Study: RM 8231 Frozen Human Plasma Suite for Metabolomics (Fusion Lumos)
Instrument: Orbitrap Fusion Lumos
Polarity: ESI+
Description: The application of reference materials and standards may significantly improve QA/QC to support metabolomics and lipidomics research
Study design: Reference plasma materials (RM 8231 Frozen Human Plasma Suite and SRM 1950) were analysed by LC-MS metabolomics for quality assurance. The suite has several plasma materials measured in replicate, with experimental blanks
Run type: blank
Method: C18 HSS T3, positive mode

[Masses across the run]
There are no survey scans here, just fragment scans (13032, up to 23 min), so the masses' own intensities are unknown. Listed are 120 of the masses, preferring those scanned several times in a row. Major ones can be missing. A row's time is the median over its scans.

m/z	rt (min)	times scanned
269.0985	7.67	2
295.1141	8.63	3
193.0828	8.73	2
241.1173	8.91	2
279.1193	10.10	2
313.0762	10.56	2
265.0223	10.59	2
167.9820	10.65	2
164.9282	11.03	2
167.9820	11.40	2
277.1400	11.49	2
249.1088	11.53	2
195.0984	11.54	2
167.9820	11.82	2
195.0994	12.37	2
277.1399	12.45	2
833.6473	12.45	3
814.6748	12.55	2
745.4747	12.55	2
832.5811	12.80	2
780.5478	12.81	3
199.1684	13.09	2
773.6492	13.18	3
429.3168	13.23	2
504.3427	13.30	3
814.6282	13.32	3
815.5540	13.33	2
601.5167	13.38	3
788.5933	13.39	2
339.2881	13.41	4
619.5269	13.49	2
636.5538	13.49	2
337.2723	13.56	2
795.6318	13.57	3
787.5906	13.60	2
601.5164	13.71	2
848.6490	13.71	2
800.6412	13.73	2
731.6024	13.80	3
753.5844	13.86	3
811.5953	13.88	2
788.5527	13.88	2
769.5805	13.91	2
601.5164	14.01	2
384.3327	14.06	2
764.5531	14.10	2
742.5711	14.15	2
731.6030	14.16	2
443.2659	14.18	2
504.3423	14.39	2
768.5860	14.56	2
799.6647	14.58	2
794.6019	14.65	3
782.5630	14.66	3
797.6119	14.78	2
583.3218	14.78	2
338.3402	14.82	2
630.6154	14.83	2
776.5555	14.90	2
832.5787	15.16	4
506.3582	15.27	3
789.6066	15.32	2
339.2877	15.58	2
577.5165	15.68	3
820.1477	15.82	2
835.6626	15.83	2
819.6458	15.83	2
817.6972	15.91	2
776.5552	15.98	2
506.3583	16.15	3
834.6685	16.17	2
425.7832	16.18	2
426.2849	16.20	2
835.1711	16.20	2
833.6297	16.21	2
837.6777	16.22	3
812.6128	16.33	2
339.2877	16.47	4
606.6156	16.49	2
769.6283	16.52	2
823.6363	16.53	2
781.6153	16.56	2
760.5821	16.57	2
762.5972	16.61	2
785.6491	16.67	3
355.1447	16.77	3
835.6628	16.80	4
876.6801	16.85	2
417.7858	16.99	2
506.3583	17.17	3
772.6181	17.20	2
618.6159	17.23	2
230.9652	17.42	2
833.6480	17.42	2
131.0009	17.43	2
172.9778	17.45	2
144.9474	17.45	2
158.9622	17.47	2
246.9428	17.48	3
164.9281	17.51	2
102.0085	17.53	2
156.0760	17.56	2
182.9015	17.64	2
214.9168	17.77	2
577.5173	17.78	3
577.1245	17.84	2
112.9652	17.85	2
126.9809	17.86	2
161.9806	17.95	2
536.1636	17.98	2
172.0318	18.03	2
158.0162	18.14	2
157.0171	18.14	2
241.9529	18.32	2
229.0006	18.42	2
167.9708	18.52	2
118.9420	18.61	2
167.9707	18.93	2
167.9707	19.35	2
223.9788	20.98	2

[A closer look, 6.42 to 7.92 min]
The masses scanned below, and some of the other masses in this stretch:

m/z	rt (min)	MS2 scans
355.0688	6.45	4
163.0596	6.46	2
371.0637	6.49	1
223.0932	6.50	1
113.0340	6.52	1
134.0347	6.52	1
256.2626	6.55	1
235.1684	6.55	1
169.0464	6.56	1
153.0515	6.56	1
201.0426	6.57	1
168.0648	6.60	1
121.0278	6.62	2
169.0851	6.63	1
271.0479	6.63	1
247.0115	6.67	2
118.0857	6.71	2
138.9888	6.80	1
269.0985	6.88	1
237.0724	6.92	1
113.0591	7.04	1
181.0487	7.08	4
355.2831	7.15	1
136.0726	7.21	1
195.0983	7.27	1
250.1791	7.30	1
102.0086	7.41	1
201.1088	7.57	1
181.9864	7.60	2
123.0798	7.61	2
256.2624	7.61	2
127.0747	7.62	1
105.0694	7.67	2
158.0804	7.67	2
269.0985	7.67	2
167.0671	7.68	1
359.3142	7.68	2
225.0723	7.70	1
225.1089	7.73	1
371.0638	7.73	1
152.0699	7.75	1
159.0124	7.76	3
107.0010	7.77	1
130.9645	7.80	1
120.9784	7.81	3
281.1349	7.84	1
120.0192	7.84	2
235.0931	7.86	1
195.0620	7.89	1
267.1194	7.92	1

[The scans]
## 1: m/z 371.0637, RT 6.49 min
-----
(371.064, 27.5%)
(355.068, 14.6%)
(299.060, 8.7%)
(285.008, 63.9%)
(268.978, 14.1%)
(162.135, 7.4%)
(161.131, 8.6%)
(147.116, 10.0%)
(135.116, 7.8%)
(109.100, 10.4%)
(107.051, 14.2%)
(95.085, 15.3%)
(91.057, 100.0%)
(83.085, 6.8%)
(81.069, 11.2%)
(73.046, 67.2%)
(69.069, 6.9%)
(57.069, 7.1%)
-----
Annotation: Likely siloxane background ion. Estimated probability 0.95.

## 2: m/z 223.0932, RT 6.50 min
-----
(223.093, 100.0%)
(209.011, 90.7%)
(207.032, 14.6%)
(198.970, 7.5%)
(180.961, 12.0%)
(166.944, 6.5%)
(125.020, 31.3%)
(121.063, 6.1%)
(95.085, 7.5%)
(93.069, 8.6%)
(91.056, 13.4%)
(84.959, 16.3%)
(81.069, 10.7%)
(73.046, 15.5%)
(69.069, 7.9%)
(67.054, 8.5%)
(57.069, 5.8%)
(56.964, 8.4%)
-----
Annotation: Ion formula probably C10H16NaO4+. A better scan would help confirm this. Some main peaks are unassigned, so the spectrum may be mixed.

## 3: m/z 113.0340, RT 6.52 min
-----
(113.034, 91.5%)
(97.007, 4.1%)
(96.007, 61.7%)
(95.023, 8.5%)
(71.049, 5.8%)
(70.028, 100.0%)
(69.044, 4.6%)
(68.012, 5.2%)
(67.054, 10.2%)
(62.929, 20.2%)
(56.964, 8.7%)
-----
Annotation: Tentatively Uracil, O=c1cc[nH]c(=O)[nH]1 (C4H4N2O2, [M+H]+). Estimated probability 0.60. Class: Diazines.
Annotated peaks: 68.012 C3H2NO+; 69.044 C3H5N2+; 70.028 C3H4NO+; 95.023 C4H3N2O+; 96.007 C4H2NO2+; 113.034 C4H5N2O2+ (precursor)
Possible structures for C4H4N2O2 [M+H]+ (probability): Uracil, O=c1cc[nH]c(=O)[nH]1 (60%); none of these (40%)

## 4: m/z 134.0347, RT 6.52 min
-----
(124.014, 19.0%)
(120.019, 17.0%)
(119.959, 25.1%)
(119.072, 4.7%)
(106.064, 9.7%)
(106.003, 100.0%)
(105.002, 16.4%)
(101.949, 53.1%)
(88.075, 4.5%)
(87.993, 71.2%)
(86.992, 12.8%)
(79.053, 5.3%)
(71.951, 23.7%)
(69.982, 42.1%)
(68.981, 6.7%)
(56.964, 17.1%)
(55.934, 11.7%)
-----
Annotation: Precursor loses C2H4 to 106.003, C2H6O to 87.993. Fragments with one fitting formula: 79.053 C6H7+.

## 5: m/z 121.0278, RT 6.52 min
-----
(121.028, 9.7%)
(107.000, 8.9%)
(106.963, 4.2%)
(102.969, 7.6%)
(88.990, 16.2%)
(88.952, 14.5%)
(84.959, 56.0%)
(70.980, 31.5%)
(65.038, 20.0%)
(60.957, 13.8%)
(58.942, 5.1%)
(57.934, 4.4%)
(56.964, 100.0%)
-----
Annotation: Probably not a sample metabolite as such: calcium adduct ion, CaCH9N2O2+. Estimated probability 0.55.

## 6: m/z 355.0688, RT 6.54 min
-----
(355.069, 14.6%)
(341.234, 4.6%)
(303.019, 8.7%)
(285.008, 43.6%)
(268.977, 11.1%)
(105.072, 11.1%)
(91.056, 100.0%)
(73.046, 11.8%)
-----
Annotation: Likely siloxane background ion. Estimated probability 0.95.

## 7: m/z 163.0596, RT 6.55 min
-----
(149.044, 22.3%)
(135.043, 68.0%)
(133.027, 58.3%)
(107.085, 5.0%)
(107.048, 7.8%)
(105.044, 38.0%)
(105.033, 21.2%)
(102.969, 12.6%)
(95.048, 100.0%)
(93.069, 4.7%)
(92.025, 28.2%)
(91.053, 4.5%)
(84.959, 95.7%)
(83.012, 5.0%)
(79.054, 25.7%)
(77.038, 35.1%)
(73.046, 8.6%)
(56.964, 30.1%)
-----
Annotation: Ion formula probably C6H11O5+.

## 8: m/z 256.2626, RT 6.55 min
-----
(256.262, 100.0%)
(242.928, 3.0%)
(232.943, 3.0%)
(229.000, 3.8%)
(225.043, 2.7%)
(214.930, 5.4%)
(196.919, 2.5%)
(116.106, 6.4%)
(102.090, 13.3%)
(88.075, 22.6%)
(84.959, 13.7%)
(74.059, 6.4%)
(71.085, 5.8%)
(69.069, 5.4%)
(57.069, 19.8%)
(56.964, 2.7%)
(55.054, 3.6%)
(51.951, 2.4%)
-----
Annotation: [M+H]+ of C16H33NO; probably Palmitamide, CCCCCCCCCCCCCCCC(N)=O or a near isomer. Estimated probability 0.76.
Annotated peaks: 55.054 C4H7+; 57.069 C4H9+; 69.069 C5H9+; 71.085 C5H11+; 74.059 C3H8NO+; 88.075 C4H10NO+; 102.090 C5H12NO+; 116.106 C6H14NO+; 256.262 C16H34NO+ (precursor)
Possible structures for C16H33NO [M+H]+ (probability): Palmitamide, CCCCCCCCCCCCCCCC(N)=O (44%); none of these (56%)

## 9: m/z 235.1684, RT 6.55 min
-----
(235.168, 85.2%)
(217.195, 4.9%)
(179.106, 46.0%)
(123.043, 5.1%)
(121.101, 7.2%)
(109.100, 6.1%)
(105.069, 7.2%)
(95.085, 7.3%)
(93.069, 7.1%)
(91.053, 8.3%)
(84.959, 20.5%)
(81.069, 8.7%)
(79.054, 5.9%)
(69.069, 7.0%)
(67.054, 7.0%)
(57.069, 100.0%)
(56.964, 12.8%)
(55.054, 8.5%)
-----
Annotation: Tentatively 3,5-Ditert-butyl-4-hydroxybenzaldehyde, CC(C)(C)c1cc(C=O)cc(C(C)(C)C)c1O or a related isomer (C15H22O2, [M+H]+). Estimated probability 0.53.
Annotated peaks: 55.054 C4H7+; 57.069 C4H9+; 67.054 C5H7+; 69.069 C5H9+; 79.054 C6H7+; 81.069 C6H9+; 91.053 C7H7+; 93.069 C7H9+; 95.085 C7H11+; 105.069 C8H9+; 109.100 C8H13+; 121.101 C9H13+; 123.043 C7H7O2+; 179.106 C11H15O2+; 235.168 C15H23O2+ (precursor)
Possible structures for C15H22O2 [M+H]+ (probability): 3,5-Ditert-butyl-4-hydroxybenzaldehyde, CC(C)(C)c1cc(C=O)cc(C(C)(C)C)c1O (36%); 3,5-Di-tert-butylsalicylaldehyde, CC(C)(C)c1cc(C=O)c(O)c(C(C)(C)C)c1 (12%); none of these (52%)

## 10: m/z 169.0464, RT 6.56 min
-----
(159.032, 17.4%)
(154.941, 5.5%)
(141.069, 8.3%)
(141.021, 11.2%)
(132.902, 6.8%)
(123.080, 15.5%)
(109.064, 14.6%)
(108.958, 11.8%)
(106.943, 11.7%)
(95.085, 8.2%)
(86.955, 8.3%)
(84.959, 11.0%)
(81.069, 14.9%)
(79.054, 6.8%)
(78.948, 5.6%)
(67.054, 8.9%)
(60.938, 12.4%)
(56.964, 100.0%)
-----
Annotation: Ion formula probably C8H9O4+. Some main peaks are unassigned, so the spectrum may be mixed.

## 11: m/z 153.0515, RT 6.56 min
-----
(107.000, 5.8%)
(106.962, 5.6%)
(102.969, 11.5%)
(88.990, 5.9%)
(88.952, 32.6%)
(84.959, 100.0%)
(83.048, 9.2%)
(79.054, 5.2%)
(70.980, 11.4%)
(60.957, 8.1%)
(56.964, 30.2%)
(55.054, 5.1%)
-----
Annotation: Ion formula probably C6H10NaO3+. Some main peaks are unassigned, so the spectrum may be mixed.

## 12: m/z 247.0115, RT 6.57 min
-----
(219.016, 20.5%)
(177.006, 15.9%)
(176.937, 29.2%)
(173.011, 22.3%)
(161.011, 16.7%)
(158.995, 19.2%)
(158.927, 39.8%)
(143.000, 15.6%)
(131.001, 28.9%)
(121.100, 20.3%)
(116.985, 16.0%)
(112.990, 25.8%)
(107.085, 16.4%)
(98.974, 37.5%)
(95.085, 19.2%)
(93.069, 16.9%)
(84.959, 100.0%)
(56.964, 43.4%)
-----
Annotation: Probably not a sample metabolite as such: calcium adduct ion, CaC7H11O7+. Estimated probability 0.58.

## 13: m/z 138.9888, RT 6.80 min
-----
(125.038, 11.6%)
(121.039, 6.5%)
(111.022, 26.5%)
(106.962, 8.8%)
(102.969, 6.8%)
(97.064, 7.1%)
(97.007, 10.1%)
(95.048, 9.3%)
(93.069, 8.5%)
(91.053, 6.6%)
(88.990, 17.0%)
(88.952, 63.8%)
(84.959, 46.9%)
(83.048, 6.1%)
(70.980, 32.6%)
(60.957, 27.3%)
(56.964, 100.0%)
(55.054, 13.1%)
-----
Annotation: Probably not a sample metabolite as such: calcium adduct ion, CaC5H7S+. Estimated probability 0.64.

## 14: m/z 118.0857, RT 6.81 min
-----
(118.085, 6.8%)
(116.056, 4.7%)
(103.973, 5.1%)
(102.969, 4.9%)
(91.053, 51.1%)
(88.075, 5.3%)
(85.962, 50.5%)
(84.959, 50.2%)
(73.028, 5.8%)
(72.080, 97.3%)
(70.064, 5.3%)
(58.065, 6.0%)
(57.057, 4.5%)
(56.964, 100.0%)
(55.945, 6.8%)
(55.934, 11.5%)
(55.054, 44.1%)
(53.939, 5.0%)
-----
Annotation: Ion formula probably C5H12NO2+. Some main peaks are unassigned, so the spectrum may be mixed.

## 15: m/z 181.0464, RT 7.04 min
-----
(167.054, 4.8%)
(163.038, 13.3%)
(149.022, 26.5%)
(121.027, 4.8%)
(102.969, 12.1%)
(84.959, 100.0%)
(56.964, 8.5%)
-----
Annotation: Ion formula probably C7H10NaO4+. Another ion of the same compound would help confirm this. Some main peaks are unassigned, so the spectrum may be mixed.

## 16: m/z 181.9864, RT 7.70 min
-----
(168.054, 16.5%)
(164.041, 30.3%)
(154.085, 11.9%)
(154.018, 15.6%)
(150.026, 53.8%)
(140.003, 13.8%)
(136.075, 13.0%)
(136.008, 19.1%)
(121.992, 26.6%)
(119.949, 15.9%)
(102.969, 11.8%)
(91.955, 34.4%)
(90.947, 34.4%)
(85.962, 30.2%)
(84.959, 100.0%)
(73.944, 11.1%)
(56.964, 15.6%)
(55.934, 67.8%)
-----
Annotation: Not annotated.

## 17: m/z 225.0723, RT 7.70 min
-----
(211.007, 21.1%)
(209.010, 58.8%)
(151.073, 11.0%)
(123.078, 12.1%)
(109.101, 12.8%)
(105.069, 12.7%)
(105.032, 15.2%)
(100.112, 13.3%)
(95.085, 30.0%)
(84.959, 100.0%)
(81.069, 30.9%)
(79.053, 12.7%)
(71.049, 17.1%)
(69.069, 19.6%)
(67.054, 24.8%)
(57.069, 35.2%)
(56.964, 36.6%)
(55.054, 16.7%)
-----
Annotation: Ion formula probably C9H14NaO5+. Another ion of the same compound would help confirm this.

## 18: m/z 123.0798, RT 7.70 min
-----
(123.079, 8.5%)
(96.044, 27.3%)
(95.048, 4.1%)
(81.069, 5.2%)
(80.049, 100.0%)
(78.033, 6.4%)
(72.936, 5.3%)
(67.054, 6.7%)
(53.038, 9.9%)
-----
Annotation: Ion formula probably C8H11O+. Another ion of the same compound would help confirm this. Some main peaks are unassigned, so the spectrum may be mixed.

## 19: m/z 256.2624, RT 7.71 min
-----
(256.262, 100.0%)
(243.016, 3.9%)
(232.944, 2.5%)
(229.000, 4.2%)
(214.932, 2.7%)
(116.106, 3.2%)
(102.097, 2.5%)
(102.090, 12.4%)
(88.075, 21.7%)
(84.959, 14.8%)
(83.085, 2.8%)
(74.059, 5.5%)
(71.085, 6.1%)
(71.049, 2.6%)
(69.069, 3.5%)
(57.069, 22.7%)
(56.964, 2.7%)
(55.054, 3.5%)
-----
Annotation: [M+H]+ of C16H33NO; probably Palmitamide, CCCCCCCCCCCCCCCC(N)=O or a near isomer. Estimated probability 0.76.
Annotated peaks: 55.054 C4H7+; 57.069 C4H9+; 69.069 C5H9+; 71.049 C4H7O+; 71.085 C5H11+; 74.059 C3H8NO+; 83.085 C6H11+; 88.075 C4H10NO+; 102.090 C5H12NO+; 116.106 C6H14NO+; 256.262 C16H34NO+ (precursor)
Possible structures for C16H33NO [M+H]+ (probability): Palmitamide, CCCCCCCCCCCCCCCC(N)=O (44%); none of these (56%)

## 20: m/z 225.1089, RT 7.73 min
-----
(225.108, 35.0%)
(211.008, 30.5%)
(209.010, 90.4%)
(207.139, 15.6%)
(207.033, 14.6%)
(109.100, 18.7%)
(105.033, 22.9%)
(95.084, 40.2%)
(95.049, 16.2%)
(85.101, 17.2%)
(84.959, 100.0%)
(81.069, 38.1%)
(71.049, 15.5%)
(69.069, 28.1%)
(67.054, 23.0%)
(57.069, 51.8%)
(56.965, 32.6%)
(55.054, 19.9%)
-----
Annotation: Ion formula probably C10H18NaO4+.

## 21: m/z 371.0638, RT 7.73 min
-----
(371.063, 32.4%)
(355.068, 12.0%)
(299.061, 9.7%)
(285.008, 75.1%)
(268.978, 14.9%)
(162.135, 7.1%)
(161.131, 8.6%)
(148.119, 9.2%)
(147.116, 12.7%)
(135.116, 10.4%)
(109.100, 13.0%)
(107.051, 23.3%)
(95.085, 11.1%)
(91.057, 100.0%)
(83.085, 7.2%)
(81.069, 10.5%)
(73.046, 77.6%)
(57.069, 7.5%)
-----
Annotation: Likely siloxane background ion. Estimated probability 0.95.

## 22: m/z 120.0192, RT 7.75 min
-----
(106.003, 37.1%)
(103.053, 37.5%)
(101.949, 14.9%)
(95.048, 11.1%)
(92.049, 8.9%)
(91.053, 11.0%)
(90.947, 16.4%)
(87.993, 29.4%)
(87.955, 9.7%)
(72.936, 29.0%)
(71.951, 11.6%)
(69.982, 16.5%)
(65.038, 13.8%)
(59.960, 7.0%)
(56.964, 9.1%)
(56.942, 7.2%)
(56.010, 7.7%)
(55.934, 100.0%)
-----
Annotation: Precursor loses CH4O to 87.993. Fragments with one fitting formula: 65.038 C5H5+.

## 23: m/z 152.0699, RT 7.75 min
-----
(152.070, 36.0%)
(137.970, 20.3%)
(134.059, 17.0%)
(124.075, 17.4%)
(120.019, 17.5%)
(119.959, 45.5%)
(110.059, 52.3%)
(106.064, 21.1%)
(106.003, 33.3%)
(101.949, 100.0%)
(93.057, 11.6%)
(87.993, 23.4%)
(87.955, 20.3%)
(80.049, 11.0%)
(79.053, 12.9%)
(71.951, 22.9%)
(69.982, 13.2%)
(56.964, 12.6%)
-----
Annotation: The ion is C8H10NO2+.

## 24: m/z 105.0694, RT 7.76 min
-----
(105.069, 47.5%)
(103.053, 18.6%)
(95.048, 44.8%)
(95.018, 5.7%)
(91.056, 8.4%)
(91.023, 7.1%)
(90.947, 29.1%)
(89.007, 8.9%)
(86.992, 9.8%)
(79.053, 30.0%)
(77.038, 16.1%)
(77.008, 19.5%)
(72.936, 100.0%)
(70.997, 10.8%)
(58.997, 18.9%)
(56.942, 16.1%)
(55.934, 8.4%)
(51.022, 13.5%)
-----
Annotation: Ion formula probably C8H9+. Some main peaks are unassigned, so the spectrum may be mixed.

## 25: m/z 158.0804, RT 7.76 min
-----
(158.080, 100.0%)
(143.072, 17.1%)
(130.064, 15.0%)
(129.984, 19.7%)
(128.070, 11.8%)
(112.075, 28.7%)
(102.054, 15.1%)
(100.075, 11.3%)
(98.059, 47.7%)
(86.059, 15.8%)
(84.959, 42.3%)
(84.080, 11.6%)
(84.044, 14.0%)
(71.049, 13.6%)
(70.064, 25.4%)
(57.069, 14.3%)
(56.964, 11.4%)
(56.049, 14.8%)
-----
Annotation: C7H12NO3+; most likely C7H11NO3 as [M+H]+. No structure assigned. Estimated probability 0.71.
Annotated peaks: 56.049 C3H6N+; 57.069 C4H9+; 70.064 C4H8N+; 71.049 C4H7O+; 84.044 C4H6NO+; 84.080 C5H10N+; 86.059 C4H8NO+; 98.059 C5H8NO+; 100.075 C5H10NO+; 102.054 C4H8NO2+; 112.075 C6H10NO+; 128.070 C6H10NO2+; 158.080 C7H12NO3+ (precursor)

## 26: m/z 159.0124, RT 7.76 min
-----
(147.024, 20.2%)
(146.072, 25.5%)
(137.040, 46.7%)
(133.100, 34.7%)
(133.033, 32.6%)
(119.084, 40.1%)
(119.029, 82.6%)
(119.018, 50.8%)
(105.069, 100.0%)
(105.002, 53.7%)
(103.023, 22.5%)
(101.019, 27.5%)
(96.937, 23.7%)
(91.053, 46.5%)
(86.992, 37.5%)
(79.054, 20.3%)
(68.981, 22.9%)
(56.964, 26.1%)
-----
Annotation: No annotation.

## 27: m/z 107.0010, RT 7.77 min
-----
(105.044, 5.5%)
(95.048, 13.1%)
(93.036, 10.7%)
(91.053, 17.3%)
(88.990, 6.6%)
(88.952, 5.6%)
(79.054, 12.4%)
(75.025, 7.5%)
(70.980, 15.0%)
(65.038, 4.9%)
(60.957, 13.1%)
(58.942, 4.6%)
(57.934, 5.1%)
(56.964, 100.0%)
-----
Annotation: Precursor loses 2 H2O to 70.980.

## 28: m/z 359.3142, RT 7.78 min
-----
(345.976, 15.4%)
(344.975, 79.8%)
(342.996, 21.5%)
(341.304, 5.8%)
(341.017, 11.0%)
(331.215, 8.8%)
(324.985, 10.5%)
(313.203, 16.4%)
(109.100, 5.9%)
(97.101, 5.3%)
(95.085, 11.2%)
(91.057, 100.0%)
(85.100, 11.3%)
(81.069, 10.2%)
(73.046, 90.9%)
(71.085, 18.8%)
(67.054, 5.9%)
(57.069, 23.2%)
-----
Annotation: The ion is C21H43O4+. Some main peaks are unassigned, so the spectrum may be mixed.

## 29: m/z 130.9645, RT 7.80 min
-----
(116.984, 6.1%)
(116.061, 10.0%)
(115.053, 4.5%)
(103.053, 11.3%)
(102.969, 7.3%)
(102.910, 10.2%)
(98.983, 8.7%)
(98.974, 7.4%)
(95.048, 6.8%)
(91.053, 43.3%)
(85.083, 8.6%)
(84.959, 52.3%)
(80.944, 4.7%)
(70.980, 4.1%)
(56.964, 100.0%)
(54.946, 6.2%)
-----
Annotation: Probably not a sample metabolite as such: calcium adduct ion, CaC2H3O4+. Estimated probability 0.85.

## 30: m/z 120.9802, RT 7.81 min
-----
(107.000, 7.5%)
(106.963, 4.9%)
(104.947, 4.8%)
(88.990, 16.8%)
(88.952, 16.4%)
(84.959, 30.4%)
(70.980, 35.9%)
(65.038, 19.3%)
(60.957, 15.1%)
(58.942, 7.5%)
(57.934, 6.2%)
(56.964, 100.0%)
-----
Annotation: Likely inorganic or metal-containing ion. Estimated probability 0.80.

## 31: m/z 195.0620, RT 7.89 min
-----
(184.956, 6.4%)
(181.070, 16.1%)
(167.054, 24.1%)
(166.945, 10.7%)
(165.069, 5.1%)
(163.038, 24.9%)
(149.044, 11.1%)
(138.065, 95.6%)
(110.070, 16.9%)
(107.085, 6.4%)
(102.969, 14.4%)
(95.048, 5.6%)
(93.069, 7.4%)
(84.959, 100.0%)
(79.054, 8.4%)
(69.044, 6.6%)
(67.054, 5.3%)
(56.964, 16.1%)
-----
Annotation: Ion formula probably C8H12NaO4+. Another ion of the same compound would help confirm this.

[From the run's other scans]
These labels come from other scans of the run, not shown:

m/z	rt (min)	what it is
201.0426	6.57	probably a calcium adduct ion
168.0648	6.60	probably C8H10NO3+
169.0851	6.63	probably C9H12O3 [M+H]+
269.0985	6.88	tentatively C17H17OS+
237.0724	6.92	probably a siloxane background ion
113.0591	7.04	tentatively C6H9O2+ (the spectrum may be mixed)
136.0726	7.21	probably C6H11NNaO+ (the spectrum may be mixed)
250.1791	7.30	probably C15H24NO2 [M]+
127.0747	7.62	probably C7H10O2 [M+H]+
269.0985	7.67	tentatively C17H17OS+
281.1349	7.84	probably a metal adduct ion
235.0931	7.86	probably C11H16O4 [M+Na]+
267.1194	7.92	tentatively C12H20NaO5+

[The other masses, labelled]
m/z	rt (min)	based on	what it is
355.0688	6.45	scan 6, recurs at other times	probably a siloxane background ion (perhaps background, or a peak's tail)
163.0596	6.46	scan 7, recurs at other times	tentatively C6H11O5+ (perhaps background, or a peak's tail)
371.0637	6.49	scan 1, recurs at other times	probably a siloxane background ion (perhaps background, or a peak's tail)
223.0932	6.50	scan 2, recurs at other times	tentatively C10H16NaO4+ (the spectrum may be mixed) (perhaps background, or a peak's tail)
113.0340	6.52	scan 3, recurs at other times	tentatively Uracil, C4H4N2O2 [M+H]+ (perhaps background, or a peak's tail)
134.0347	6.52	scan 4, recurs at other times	no label (perhaps background, or a peak's tail)
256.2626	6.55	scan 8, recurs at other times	likely Palmitamide or an isomer, C16H33NO [M+H]+, usually a lab contaminant (perhaps background, or a peak's tail)
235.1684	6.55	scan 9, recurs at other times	tentatively 3,5-Ditert-butyl-4-hydroxybenzaldehyde or an isomer, C15H22O2 [M+H]+, usually a lab contaminant (perhaps background, or a peak's tail)
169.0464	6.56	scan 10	tentatively C8H9O4+ (the spectrum may be mixed)
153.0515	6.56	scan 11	tentatively C6H10NaO3+ (the spectrum may be mixed)
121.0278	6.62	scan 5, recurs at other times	probably a calcium adduct ion (perhaps background, or a peak's tail)
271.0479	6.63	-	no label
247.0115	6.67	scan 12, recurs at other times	probably a calcium adduct ion (perhaps background, or a peak's tail)
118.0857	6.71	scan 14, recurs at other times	tentatively C5H12NO2+ (the spectrum may be mixed) (perhaps background, or a peak's tail)
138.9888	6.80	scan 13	probably a calcium adduct ion
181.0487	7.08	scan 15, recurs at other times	tentatively C7H10NaO4+ (the spectrum may be mixed) (perhaps background, or a peak's tail)
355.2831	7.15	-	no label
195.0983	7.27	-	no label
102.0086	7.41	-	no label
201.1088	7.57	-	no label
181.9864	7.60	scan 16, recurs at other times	no label (perhaps background, or a peak's tail)
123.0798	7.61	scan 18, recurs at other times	tentatively C8H11O+ (the spectrum may be mixed) (perhaps background, or a peak's tail)
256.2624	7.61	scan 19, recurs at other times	likely Palmitamide or an isomer, C16H33NO [M+H]+, usually a lab contaminant (perhaps background, or a peak's tail)
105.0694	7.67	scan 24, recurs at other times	tentatively C8H9+ (the spectrum may be mixed) (perhaps background, or a peak's tail)
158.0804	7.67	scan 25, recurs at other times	probably C7H11NO3 [M+H]+ (perhaps background, or a peak's tail)
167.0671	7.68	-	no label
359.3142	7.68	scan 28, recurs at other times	probably C21H43O4+ (the spectrum may be mixed) (perhaps background, or a peak's tail)
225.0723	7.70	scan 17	tentatively C9H14NaO5+
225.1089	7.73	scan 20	tentatively C10H18NaO4+
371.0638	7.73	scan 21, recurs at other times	probably a siloxane background ion (perhaps background, or a peak's tail)
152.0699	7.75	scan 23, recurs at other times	probably C8H10NO2+ (perhaps background, or a peak's tail)
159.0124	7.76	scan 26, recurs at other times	no label (perhaps background, or a peak's tail)
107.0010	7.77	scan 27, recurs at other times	no label (perhaps background, or a peak's tail)
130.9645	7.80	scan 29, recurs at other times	probably a calcium adduct ion (perhaps background, or a peak's tail)
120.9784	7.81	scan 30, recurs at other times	probably an inorganic or metal-containing ion (perhaps background, or a peak's tail)
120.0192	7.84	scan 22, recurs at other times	no label (perhaps background, or a peak's tail)
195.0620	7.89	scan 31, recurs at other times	tentatively C8H12NaO4+ (perhaps background, or a peak's tail)